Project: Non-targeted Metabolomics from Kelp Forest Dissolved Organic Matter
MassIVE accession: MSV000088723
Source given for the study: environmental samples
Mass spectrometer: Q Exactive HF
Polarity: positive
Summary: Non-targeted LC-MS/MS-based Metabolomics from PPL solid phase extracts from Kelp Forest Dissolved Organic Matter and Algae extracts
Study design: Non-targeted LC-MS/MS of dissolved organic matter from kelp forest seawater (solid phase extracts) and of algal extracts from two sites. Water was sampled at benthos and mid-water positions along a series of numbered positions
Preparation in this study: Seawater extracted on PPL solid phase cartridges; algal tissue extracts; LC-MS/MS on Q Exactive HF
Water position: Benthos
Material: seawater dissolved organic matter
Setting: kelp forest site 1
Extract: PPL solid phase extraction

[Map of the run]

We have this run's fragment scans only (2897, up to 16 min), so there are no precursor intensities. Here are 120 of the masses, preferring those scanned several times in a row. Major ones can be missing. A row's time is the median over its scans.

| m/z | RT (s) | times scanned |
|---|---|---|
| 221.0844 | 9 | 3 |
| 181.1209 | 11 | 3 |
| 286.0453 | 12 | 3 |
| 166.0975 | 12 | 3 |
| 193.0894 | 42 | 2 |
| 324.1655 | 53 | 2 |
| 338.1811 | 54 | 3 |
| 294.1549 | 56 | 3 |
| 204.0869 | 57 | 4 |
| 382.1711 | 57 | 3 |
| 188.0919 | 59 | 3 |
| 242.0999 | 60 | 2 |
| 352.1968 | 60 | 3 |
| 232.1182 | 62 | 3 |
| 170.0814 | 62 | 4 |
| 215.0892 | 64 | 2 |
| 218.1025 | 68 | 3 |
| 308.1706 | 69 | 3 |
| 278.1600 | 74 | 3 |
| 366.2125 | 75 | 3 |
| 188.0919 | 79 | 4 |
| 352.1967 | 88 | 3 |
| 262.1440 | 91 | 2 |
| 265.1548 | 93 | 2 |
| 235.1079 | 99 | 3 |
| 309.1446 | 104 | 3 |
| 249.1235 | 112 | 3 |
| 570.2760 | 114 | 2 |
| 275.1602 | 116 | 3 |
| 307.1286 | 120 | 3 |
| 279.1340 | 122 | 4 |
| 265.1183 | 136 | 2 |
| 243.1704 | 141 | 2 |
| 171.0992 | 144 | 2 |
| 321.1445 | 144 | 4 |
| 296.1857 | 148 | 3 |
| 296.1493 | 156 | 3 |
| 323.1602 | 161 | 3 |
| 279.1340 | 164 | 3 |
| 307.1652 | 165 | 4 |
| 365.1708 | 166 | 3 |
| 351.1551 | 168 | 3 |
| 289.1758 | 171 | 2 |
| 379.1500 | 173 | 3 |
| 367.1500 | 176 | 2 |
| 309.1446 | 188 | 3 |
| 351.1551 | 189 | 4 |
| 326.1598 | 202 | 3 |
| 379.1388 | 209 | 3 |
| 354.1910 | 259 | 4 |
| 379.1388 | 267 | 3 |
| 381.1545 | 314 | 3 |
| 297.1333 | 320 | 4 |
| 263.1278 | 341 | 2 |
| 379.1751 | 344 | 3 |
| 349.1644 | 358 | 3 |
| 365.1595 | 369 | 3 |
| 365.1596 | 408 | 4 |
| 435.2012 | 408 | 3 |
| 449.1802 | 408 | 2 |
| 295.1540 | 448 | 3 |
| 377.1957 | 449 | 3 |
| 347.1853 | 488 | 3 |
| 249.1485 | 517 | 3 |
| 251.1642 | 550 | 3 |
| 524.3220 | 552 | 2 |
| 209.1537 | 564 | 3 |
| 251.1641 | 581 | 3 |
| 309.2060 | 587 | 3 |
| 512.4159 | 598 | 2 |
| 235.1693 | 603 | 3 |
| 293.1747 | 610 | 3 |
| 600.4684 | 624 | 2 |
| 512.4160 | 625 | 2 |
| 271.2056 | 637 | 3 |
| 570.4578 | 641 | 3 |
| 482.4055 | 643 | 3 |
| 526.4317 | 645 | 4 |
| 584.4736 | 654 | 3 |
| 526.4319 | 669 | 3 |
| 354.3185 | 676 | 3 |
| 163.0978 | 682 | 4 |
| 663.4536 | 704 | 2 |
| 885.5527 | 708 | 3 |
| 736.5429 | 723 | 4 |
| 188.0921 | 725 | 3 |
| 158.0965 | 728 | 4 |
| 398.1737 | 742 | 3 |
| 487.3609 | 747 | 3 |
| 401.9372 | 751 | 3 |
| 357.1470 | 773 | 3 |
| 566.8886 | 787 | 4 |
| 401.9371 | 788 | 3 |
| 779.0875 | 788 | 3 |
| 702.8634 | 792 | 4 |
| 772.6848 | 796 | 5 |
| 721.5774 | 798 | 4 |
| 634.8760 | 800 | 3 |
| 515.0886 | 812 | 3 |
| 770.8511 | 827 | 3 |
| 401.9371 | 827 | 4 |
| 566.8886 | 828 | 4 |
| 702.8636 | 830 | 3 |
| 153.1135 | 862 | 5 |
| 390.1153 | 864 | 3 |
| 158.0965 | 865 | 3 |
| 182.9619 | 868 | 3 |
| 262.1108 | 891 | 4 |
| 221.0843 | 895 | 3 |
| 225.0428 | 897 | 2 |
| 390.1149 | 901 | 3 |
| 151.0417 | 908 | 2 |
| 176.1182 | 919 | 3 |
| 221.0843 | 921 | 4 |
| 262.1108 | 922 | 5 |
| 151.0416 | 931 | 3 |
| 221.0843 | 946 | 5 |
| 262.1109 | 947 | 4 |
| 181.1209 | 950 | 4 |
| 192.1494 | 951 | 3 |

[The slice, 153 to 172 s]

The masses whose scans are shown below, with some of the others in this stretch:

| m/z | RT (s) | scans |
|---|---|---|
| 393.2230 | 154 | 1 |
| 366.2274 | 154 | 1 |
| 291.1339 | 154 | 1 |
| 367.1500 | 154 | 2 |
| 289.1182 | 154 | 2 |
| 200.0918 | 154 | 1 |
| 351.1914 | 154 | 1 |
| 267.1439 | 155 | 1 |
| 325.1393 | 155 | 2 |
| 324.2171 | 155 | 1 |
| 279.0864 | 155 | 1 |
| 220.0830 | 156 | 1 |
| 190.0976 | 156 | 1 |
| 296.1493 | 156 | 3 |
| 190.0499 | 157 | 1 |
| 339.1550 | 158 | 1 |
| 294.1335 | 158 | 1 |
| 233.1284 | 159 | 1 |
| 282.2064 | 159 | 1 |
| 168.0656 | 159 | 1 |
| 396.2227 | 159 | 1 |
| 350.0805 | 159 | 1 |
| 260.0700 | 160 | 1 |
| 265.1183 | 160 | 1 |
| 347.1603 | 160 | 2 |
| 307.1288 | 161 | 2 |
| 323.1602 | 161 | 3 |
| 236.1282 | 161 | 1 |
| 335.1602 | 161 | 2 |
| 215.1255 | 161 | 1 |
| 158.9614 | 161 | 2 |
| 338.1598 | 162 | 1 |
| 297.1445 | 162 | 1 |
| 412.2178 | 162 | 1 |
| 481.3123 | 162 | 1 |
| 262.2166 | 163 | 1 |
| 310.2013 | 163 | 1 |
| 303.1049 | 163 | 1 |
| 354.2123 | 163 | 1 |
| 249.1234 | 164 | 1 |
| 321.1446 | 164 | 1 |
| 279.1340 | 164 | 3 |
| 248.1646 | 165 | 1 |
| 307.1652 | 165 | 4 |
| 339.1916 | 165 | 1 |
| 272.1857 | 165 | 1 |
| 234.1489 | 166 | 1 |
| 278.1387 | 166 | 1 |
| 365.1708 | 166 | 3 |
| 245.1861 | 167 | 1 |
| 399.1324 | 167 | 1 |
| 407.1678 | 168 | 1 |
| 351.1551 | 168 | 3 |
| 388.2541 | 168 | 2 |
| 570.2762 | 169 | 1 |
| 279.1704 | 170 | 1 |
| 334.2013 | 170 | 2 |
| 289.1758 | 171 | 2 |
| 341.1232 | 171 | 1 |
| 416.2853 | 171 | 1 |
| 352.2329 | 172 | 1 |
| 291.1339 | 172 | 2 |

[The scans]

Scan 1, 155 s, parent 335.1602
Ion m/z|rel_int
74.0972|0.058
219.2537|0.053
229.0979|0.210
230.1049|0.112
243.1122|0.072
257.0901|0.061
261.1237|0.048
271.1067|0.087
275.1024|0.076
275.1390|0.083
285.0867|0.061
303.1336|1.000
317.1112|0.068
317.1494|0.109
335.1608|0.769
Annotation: Composition C17H23N2O5+; not identified further.
Annotated peaks:
m/z 335.1608 C17H23N2O5+ precursor
m/z 317.1494 C17H21N2O4+
m/z 303.1336 C16H19N2O4+
m/z 275.1390 C15H19N2O3+
m/z 275.1024 C14H15N2O4+
m/z 261.1237 C14H17N2O3+
m/z 230.1049 C13H14N2O2+•
m/z 229.0979 C13H13N2O2+
m/z 74.0972 C4H12N+

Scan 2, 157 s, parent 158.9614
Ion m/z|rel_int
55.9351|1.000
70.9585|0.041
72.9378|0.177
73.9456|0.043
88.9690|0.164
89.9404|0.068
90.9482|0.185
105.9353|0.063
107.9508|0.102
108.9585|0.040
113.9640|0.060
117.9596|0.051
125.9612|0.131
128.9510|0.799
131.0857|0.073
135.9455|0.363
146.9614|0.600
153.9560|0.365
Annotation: Likely salt cluster ion.

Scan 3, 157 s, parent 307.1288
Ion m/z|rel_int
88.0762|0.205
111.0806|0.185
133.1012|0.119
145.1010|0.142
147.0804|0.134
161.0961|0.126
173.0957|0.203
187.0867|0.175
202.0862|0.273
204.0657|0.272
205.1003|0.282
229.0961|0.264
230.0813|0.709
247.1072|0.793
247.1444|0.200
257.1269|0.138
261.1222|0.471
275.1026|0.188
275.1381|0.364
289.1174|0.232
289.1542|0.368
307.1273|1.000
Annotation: Likely formula C15H18N2O5 ([M+H]+, ion C15H19N2O5+).
Candidates for C15H18N2O5 [M+H]+, with the chance of each:
CC(CC(=O)O)NC(Cc1c[nH]c2ccc(O)cc12)C(=O)O (in silico) 7%
O=C(O)CCC(NCCc1c[nH]c2ccc(O)cc12)C(=O)O (in silico) 5%
CCC(NC(Cc1c[nH]c2ccc(O)cc12)C(=O)O)C(=O)O 4%
CC(O)C(NC(Cc1c[nH]c2ccccc12)C(=O)O)C(=O)O 3%
something else 81%
Annotated peaks:
m/z 307.1273 C15H19N2O5+ precursor
m/z 275.1026 C14H15N2O4+
m/z 247.1072 C13H15N2O3+
m/z 230.0813 C13H12NO3+
m/z 204.0657 C11H10NO3+
m/z 202.0862 C12H12NO2+
m/z 187.0867 C11H11N2O+
m/z 173.0957 C12H13O+
m/z 161.0961 C11H13O+
m/z 147.0804 C10H11O+
m/z 145.1010 C11H13+
m/z 133.1012 C10H13+
m/z 111.0806 C7H11O+
m/z 88.0762 C4H10NO+

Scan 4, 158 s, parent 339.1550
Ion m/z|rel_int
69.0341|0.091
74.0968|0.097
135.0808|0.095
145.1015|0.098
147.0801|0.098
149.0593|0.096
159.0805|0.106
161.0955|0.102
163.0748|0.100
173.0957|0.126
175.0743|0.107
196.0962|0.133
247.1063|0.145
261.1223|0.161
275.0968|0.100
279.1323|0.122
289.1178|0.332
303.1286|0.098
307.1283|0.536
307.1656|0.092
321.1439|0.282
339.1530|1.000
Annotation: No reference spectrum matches. Formula: undetermined. Neutral losses: CH4O to 307.1283. By mass alone: 159.0805 C11H11O+, 145.1015 C11H13+, 135.0808 C9H11O+, 74.0968 C4H12N+, 69.0341 C4H5O+.

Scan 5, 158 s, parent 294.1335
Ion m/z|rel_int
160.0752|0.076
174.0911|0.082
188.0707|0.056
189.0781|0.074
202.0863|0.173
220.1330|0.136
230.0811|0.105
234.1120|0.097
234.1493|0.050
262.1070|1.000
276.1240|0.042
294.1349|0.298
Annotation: Likely formula C15H19NO5 ([M+H]+, ion C15H20NO5+).
Annotated peaks:
m/z 294.1349 C15H20NO5+ precursor
m/z 276.1240 C15H18NO4+
m/z 262.1070 C14H16NO4+
m/z 234.1120 C13H16NO3+
m/z 230.0811 C13H12NO3+
m/z 220.1330 C13H18NO2+
m/z 202.0863 C12H12NO2+
m/z 188.0707 C11H10NO2+
m/z 174.0911 C11H12NO+
m/z 160.0752 C10H10NO+

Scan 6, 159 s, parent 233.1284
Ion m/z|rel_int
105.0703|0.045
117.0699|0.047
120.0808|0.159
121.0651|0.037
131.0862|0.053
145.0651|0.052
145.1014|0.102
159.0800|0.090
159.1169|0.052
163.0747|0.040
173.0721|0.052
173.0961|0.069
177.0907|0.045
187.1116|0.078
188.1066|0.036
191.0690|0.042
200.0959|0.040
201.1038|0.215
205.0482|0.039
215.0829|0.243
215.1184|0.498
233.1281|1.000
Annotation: Ion formula probably C13H17N2O2+. Possibly formed in the source.
Annotated peaks:
m/z 233.1281 C13H17N2O2+ precursor
m/z 215.1184 C13H15N2O+
m/z 188.1066 C12H14NO+
m/z 177.0907 C11H13O2+
m/z 173.0961 C12H13O+
m/z 173.0721 C10H9N2O+
m/z 163.0747 C10H11O2+
m/z 159.1169 C12H15+
m/z 159.0800 C11H11O+
m/z 145.1014 C11H13+
m/z 145.0651 C10H9O+
m/z 131.0862 C10H11+
m/z 121.0651 C8H9O+
m/z 120.0808 C8H10N+
m/z 117.0699 C9H9+
m/z 105.0703 C8H9+

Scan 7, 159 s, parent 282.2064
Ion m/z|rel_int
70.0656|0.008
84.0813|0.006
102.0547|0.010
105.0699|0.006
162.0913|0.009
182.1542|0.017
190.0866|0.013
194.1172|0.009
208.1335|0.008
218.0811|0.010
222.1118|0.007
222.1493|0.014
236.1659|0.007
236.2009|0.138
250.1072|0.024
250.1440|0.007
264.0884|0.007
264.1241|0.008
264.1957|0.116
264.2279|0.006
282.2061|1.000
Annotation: Composition C16H28NO3+; not identified further.
Annotated peaks:
m/z 282.2061 C16H28NO3+ precursor
m/z 264.1957 C16H26NO2+
m/z 236.2009 C15H26NO+
m/z 236.1659 C14H22NO2+
m/z 222.1493 C13H20NO2+
m/z 208.1335 C12H18NO2+
m/z 194.1172 C11H16NO2+
m/z 182.1542 C11H20NO+
m/z 105.0699 C8H9+
m/z 102.0547 C4H8NO2+
m/z 84.0813 C5H10N+
m/z 70.0656 C4H8N+

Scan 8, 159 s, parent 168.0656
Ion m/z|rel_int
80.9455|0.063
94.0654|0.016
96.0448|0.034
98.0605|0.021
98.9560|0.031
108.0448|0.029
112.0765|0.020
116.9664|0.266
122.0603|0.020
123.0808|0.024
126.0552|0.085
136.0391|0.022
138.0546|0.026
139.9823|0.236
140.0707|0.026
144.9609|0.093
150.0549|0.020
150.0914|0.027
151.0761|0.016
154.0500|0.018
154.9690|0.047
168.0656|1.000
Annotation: Composition C8H10NO3+; not identified further.

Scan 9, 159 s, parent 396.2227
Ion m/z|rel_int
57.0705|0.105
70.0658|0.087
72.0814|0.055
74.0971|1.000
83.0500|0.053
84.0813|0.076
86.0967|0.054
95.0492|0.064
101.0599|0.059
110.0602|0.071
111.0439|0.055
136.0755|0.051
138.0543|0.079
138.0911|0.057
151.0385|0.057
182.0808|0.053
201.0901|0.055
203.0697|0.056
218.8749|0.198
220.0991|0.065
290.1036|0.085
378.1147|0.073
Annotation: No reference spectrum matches. Formula candidates: C17H34NO9+, score 0.48. By mass alone: 111.0439 C6H7O2+, 110.0602 C6H8NO+, 101.0599 C5H9O2+, 95.0492 C6H7O+, 86.0967 C5H12N+, 84.0813 C5H10N+, 74.0971 C4H12N+, 72.0814 C4H10N+, 57.0705 C4H9+.

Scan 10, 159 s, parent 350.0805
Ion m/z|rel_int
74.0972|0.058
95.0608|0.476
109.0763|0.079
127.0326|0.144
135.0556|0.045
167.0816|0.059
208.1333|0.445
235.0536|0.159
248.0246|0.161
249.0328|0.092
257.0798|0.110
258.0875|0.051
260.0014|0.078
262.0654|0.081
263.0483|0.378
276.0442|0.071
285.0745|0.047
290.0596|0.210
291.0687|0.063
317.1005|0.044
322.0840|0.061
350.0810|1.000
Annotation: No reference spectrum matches. Formula: undetermined. Neutral losses: C2H4O2 to 290.0596. By mass alone: 167.0816 C8H11N2O2+, 109.0763 C6H9N2+, 95.0608 C5H7N2+.

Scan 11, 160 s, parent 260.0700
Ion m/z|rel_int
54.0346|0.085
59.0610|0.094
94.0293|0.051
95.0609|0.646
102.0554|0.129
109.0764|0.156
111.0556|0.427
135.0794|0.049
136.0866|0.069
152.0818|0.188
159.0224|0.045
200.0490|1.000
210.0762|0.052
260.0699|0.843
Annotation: Likely formula C9H13N3O4S ([M+H]+, ion C9H14N3O4S+). Likely class: Carboxylic acids and derivatives.
Annotated peaks:
m/z 260.0699 C9H14N3O4S+ precursor
m/z 200.0490 C7H10N3O2S+
m/z 159.0224 C5H7N2O2S+
m/z 152.0818 C7H10N3O+
m/z 136.0866 C7H10N3+
m/z 111.0556 C5H7N2O+
m/z 109.0764 C6H9N2+
m/z 102.0554 C4H8NO2+
m/z 95.0609 C5H7N2+
m/z 94.0293 C5H4NO+
m/z 59.0610 C2H7N2+
m/z 54.0346 C3H4N+

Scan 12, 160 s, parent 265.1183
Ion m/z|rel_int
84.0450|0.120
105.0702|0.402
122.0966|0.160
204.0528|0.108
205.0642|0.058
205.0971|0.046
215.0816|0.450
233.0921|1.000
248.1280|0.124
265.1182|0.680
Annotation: Composition C13H17N2O4+; not identified further.
Annotated peaks:
m/z 265.1182 C13H17N2O4+ precursor
m/z 233.0921 C12H13N2O3+
m/z 215.0816 C12H11N2O2+
m/z 205.0971 C11H13N2O2+
m/z 204.0528 C10H8N2O3+•
m/z 122.0966 C8H12N+
m/z 105.0702 C8H9+
m/z 84.0450 C4H6NO+

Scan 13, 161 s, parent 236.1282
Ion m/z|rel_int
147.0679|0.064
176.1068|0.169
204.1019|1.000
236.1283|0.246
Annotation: Likely formula C13H17NO3 ([M+H]+, ion C13H18NO3+).
Annotated peaks:
m/z 236.1283 C13H18NO3+ precursor
m/z 204.1019 C12H14NO2+
m/z 176.1068 C11H14NO+

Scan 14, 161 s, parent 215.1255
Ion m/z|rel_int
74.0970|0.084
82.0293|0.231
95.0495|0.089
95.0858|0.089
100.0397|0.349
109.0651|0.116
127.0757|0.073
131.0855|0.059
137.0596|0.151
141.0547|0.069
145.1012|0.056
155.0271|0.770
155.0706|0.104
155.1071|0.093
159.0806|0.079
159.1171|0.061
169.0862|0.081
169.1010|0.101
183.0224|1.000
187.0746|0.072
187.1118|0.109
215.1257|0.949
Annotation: Ion formula probably C9H20NaO4+. Another ion of the same compound would help confirm this. Some main peaks are unassigned, so the spectrum may be mixed.

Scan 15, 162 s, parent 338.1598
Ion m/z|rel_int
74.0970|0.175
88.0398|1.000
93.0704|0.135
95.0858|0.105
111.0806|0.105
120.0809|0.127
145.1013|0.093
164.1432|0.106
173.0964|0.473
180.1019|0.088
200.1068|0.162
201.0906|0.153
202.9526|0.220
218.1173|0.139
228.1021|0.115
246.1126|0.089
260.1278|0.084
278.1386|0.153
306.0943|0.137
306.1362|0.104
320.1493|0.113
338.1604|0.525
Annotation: Composition C17H24NO6+; not identified further.
Annotated peaks:
m/z 338.1604 C17H24NO6+ precursor
m/z 320.1493 C17H22NO5+
m/z 278.1386 C15H20NO4+
m/z 260.1278 C15H18NO3+
m/z 246.1126 C14H16NO3+
m/z 228.1021 C14H14NO2+
m/z 218.1173 C13H16NO2+
m/z 201.0906 C13H13O2+
m/z 200.1068 C13H14NO+
m/z 180.1019 C10H14NO2+
m/z 173.0964 C12H13O+
m/z 164.1432 C11H18N+
m/z 145.1013 C11H13+
m/z 120.0809 C8H10N+
m/z 111.0806 C7H11O+
m/z 95.0858 C7H11+
m/z 93.0704 C7H9+
m/z 88.0398 C3H6NO2+
m/z 74.0970 C4H12N+

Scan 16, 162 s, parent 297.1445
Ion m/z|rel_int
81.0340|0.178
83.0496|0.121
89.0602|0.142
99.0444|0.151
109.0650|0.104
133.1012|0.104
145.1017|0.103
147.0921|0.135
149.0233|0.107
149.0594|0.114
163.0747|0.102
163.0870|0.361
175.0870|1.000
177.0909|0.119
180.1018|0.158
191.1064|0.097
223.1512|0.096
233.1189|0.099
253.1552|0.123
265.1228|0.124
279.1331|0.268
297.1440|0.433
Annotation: Likely formula C14H20N2O5 ([M+H]+, ion C14H21N2O5+).
Annotated peaks:
m/z 297.1440 C14H21N2O5+ precursor
m/z 253.1552 C13H21N2O3+
m/z 191.1064 C12H15O2+
m/z 180.1018 C10H14NO2+
m/z 175.0870 C10H11N2O+
m/z 163.0870 C9H11N2O+
m/z 163.0747 C10H11O2+
m/z 149.0594 C9H9O2+
m/z 149.0233 C8H5O3+
m/z 147.0921 C9H11N2+
m/z 145.1017 C11H13+
m/z 133.1012 C10H13+
m/z 109.0650 C7H9O+
m/z 99.0444 C5H7O2+
m/z 89.0602 C4H9O2+
m/z 83.0496 C5H7O+
m/z 81.0340 C5H5O+

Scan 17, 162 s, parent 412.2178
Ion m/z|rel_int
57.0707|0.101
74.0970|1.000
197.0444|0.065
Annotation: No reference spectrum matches. Formula candidates: C17H34NO10+, score 0.82. If C17H34NO10+: fragments: 197.0444 C9H9O5+, 57.0707 C4H9+.

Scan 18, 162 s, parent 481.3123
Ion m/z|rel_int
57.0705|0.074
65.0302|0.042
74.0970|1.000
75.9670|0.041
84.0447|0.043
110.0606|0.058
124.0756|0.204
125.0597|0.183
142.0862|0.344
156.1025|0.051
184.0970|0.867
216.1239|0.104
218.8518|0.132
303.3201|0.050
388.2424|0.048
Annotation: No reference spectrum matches. Formula candidates: C22H45N2O9+, score 0.39. By mass alone: 156.1025 C8H14NO2+, 142.0862 C7H12NO2+, 125.0597 C7H9O2+, 124.0756 C7H10NO+, 110.0606 C6H8NO+, 74.0970 C4H12N+.

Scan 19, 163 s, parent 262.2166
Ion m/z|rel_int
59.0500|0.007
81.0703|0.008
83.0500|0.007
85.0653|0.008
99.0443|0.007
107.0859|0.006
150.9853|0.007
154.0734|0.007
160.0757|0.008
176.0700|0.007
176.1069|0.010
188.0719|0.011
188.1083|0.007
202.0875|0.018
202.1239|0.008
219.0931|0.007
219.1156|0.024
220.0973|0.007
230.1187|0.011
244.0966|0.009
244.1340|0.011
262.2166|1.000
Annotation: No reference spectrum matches. Formula: undetermined. By mass alone: 107.0859 C8H11+, 85.0653 C5H9O+, 81.0703 C6H9+.

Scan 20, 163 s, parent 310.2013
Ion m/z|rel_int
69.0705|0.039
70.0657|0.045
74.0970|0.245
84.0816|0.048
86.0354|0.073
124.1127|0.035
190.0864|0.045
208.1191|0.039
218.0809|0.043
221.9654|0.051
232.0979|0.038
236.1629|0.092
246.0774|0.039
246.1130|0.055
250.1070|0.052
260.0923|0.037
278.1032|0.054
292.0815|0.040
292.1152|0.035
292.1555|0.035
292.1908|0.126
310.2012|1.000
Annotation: Composition C17H28NO4+; not identified further.

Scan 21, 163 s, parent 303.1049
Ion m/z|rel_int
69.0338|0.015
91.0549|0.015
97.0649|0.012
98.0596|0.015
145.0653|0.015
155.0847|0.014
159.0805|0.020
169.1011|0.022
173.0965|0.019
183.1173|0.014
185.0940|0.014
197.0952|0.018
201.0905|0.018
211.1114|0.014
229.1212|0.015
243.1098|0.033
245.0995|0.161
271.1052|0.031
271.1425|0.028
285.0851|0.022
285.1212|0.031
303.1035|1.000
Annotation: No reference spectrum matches. Formula candidates: C17H19O3S+, score 0.18. By mass alone: 169.1011 C13H13+, 159.0805 C11H11O+, 97.0649 C6H9O+, 91.0549 C7H7+, 69.0338 C4H5O+.

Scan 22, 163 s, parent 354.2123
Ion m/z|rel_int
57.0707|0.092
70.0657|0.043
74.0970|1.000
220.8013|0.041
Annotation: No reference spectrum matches. Formula candidates: C15H32NO8+, score 0.49. By mass alone: 74.0970 C4H12N+.

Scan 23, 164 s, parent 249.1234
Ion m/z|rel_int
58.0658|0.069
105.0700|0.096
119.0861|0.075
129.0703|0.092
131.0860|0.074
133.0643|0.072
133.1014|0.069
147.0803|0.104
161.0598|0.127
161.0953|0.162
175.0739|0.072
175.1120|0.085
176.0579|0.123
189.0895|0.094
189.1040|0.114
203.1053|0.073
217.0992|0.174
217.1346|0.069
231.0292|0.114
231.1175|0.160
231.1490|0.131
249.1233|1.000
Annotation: Ion formula probably C13H17N2O3+.
Annotated peaks:
m/z 249.1233 C13H17N2O3+ precursor
m/z 176.0579 C9H8N2O2+•
m/z 175.1120 C12H15O+
m/z 161.0598 C10H9O2+
m/z 147.0803 C10H11O+
m/z 133.1014 C10H13+
m/z 133.0643 C9H9O+
m/z 131.0860 C10H11+
m/z 129.0703 C10H9+
m/z 119.0861 C9H11+
m/z 105.0700 C8H9+
m/z 58.0658 C3H8N+

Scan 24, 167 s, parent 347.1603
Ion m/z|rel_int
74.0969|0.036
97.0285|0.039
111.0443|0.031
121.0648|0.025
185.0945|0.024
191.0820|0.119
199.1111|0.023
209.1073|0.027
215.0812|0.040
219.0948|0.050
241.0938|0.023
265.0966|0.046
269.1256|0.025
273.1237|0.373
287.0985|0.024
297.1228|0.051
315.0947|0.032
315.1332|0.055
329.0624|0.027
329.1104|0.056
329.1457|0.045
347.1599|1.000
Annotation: Ion formula probably C18H23N2O5+.
Annotated peaks:
m/z 347.1599 C18H23N2O5+ precursor
m/z 273.1237 C15H17N2O3+
m/z 215.0812 C12H11N2O2+
m/z 209.1073 C14H13N2+
m/z 191.0820 C10H11N2O2+
m/z 121.0648 C8H9O+
m/z 111.0443 C6H7O2+
m/z 97.0285 C5H5O2+
m/z 74.0969 C4H12N+

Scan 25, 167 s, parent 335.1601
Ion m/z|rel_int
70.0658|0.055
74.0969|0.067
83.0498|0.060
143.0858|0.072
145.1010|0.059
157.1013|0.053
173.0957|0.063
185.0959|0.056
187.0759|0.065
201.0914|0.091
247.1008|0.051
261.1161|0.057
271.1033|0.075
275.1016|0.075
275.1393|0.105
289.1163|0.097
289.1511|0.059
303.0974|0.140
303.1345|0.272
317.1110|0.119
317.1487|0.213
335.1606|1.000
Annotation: Ion formula probably C17H23N2O5+. This spectrum alone may not be enough to confirm it.
Annotated peaks:
m/z 335.1606 C17H23N2O5+ precursor
m/z 303.1345 C16H19N2O4+
m/z 275.1393 C15H19N2O3+
m/z 201.0914 C13H13O2+
m/z 187.0759 C12H11O2+
m/z 185.0959 C13H13O+
m/z 173.0957 C12H13O+
m/z 157.1013 C12H13+
m/z 145.1010 C11H13+
m/z 143.0858 C11H11+
m/z 83.0498 C5H7O+
m/z 74.0969 C4H12N+
m/z 70.0658 C4H8N+

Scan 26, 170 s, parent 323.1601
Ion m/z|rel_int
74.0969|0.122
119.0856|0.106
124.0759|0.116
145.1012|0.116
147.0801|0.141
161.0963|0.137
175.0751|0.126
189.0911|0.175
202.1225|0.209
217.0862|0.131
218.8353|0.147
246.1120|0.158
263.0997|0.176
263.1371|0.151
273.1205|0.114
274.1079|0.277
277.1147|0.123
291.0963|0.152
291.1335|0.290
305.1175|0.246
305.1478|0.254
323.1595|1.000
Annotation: Ion formula probably C16H23N2O5+.
Annotated peaks:
m/z 323.1595 C16H23N2O5+ precursor
m/z 274.1079 C15H16NO4+
m/z 217.0862 C13H13O3+
m/z 202.1225 C13H16NO+
m/z 189.0911 C12H13O2+
m/z 175.0751 C11H11O2+
m/z 161.0963 C11H13O+
m/z 147.0801 C10H11O+
m/z 145.1012 C11H13+
m/z 124.0759 C7H10NO+
m/z 119.0856 C9H11+
m/z 74.0969 C4H12N+

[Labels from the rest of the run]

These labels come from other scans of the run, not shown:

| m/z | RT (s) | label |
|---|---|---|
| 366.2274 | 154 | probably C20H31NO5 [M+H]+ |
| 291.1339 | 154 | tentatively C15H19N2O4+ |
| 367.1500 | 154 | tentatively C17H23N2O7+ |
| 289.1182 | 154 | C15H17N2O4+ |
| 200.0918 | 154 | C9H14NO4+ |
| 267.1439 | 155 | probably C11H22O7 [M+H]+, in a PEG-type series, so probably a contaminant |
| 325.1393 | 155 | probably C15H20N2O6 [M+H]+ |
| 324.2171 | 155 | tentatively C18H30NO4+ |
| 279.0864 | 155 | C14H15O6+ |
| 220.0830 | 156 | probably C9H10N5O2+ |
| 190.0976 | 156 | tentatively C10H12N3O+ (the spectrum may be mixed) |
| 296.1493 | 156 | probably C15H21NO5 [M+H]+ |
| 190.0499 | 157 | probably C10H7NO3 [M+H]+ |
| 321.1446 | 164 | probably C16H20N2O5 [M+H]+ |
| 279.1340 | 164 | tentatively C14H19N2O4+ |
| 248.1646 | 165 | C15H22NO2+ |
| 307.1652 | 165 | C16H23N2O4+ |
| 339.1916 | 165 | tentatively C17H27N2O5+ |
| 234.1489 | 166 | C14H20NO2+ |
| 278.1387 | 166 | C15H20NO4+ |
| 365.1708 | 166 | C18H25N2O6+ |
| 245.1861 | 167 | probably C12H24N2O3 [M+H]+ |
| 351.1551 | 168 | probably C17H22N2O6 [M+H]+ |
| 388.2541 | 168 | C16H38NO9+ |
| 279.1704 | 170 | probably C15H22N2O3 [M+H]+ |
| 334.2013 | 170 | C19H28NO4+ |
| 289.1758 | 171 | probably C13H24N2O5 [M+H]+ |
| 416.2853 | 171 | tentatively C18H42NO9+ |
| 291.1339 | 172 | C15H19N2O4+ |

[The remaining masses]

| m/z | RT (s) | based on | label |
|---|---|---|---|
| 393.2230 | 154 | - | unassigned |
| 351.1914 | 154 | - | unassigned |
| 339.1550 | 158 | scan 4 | unassigned |
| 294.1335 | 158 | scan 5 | probably C15H19NO5 [M+H]+ |
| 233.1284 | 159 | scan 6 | tentatively C13H17N2O2+ |
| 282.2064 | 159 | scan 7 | C16H28NO3+ |
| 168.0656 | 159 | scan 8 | probably C8H10NO3+ |
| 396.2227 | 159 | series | likely an ethoxylated polymer, one of a series 44.026 Da apart in neutral mass |
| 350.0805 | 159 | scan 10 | unassigned |
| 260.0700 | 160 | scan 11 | probably C9H13N3O4S [M+H]+ |
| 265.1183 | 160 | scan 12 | C13H17N2O4+ |
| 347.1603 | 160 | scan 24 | tentatively C18H23N2O5+ |
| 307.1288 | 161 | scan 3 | probably C15H18N2O5 [M+H]+ |
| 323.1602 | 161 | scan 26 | tentatively C16H23N2O5+ |
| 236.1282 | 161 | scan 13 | probably C13H17NO3 [M+H]+ |
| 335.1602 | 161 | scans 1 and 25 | C17H23N2O5+ |
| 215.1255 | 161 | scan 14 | tentatively C9H20NaO4+ (the spectrum may be mixed) |
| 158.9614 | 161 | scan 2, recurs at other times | probably a salt cluster ion (perhaps background, or a peak's tail) |
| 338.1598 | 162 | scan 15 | C17H24NO6+ |
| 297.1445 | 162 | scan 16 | probably C14H20N2O5 [M+H]+ |
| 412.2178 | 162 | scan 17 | unassigned |
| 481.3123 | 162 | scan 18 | unassigned |
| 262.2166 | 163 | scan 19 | unassigned |
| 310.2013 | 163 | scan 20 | probably C17H28NO4+ |
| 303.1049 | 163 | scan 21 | unassigned |
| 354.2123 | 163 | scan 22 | unassigned |
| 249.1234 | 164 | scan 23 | tentatively C13H17N2O3+ |
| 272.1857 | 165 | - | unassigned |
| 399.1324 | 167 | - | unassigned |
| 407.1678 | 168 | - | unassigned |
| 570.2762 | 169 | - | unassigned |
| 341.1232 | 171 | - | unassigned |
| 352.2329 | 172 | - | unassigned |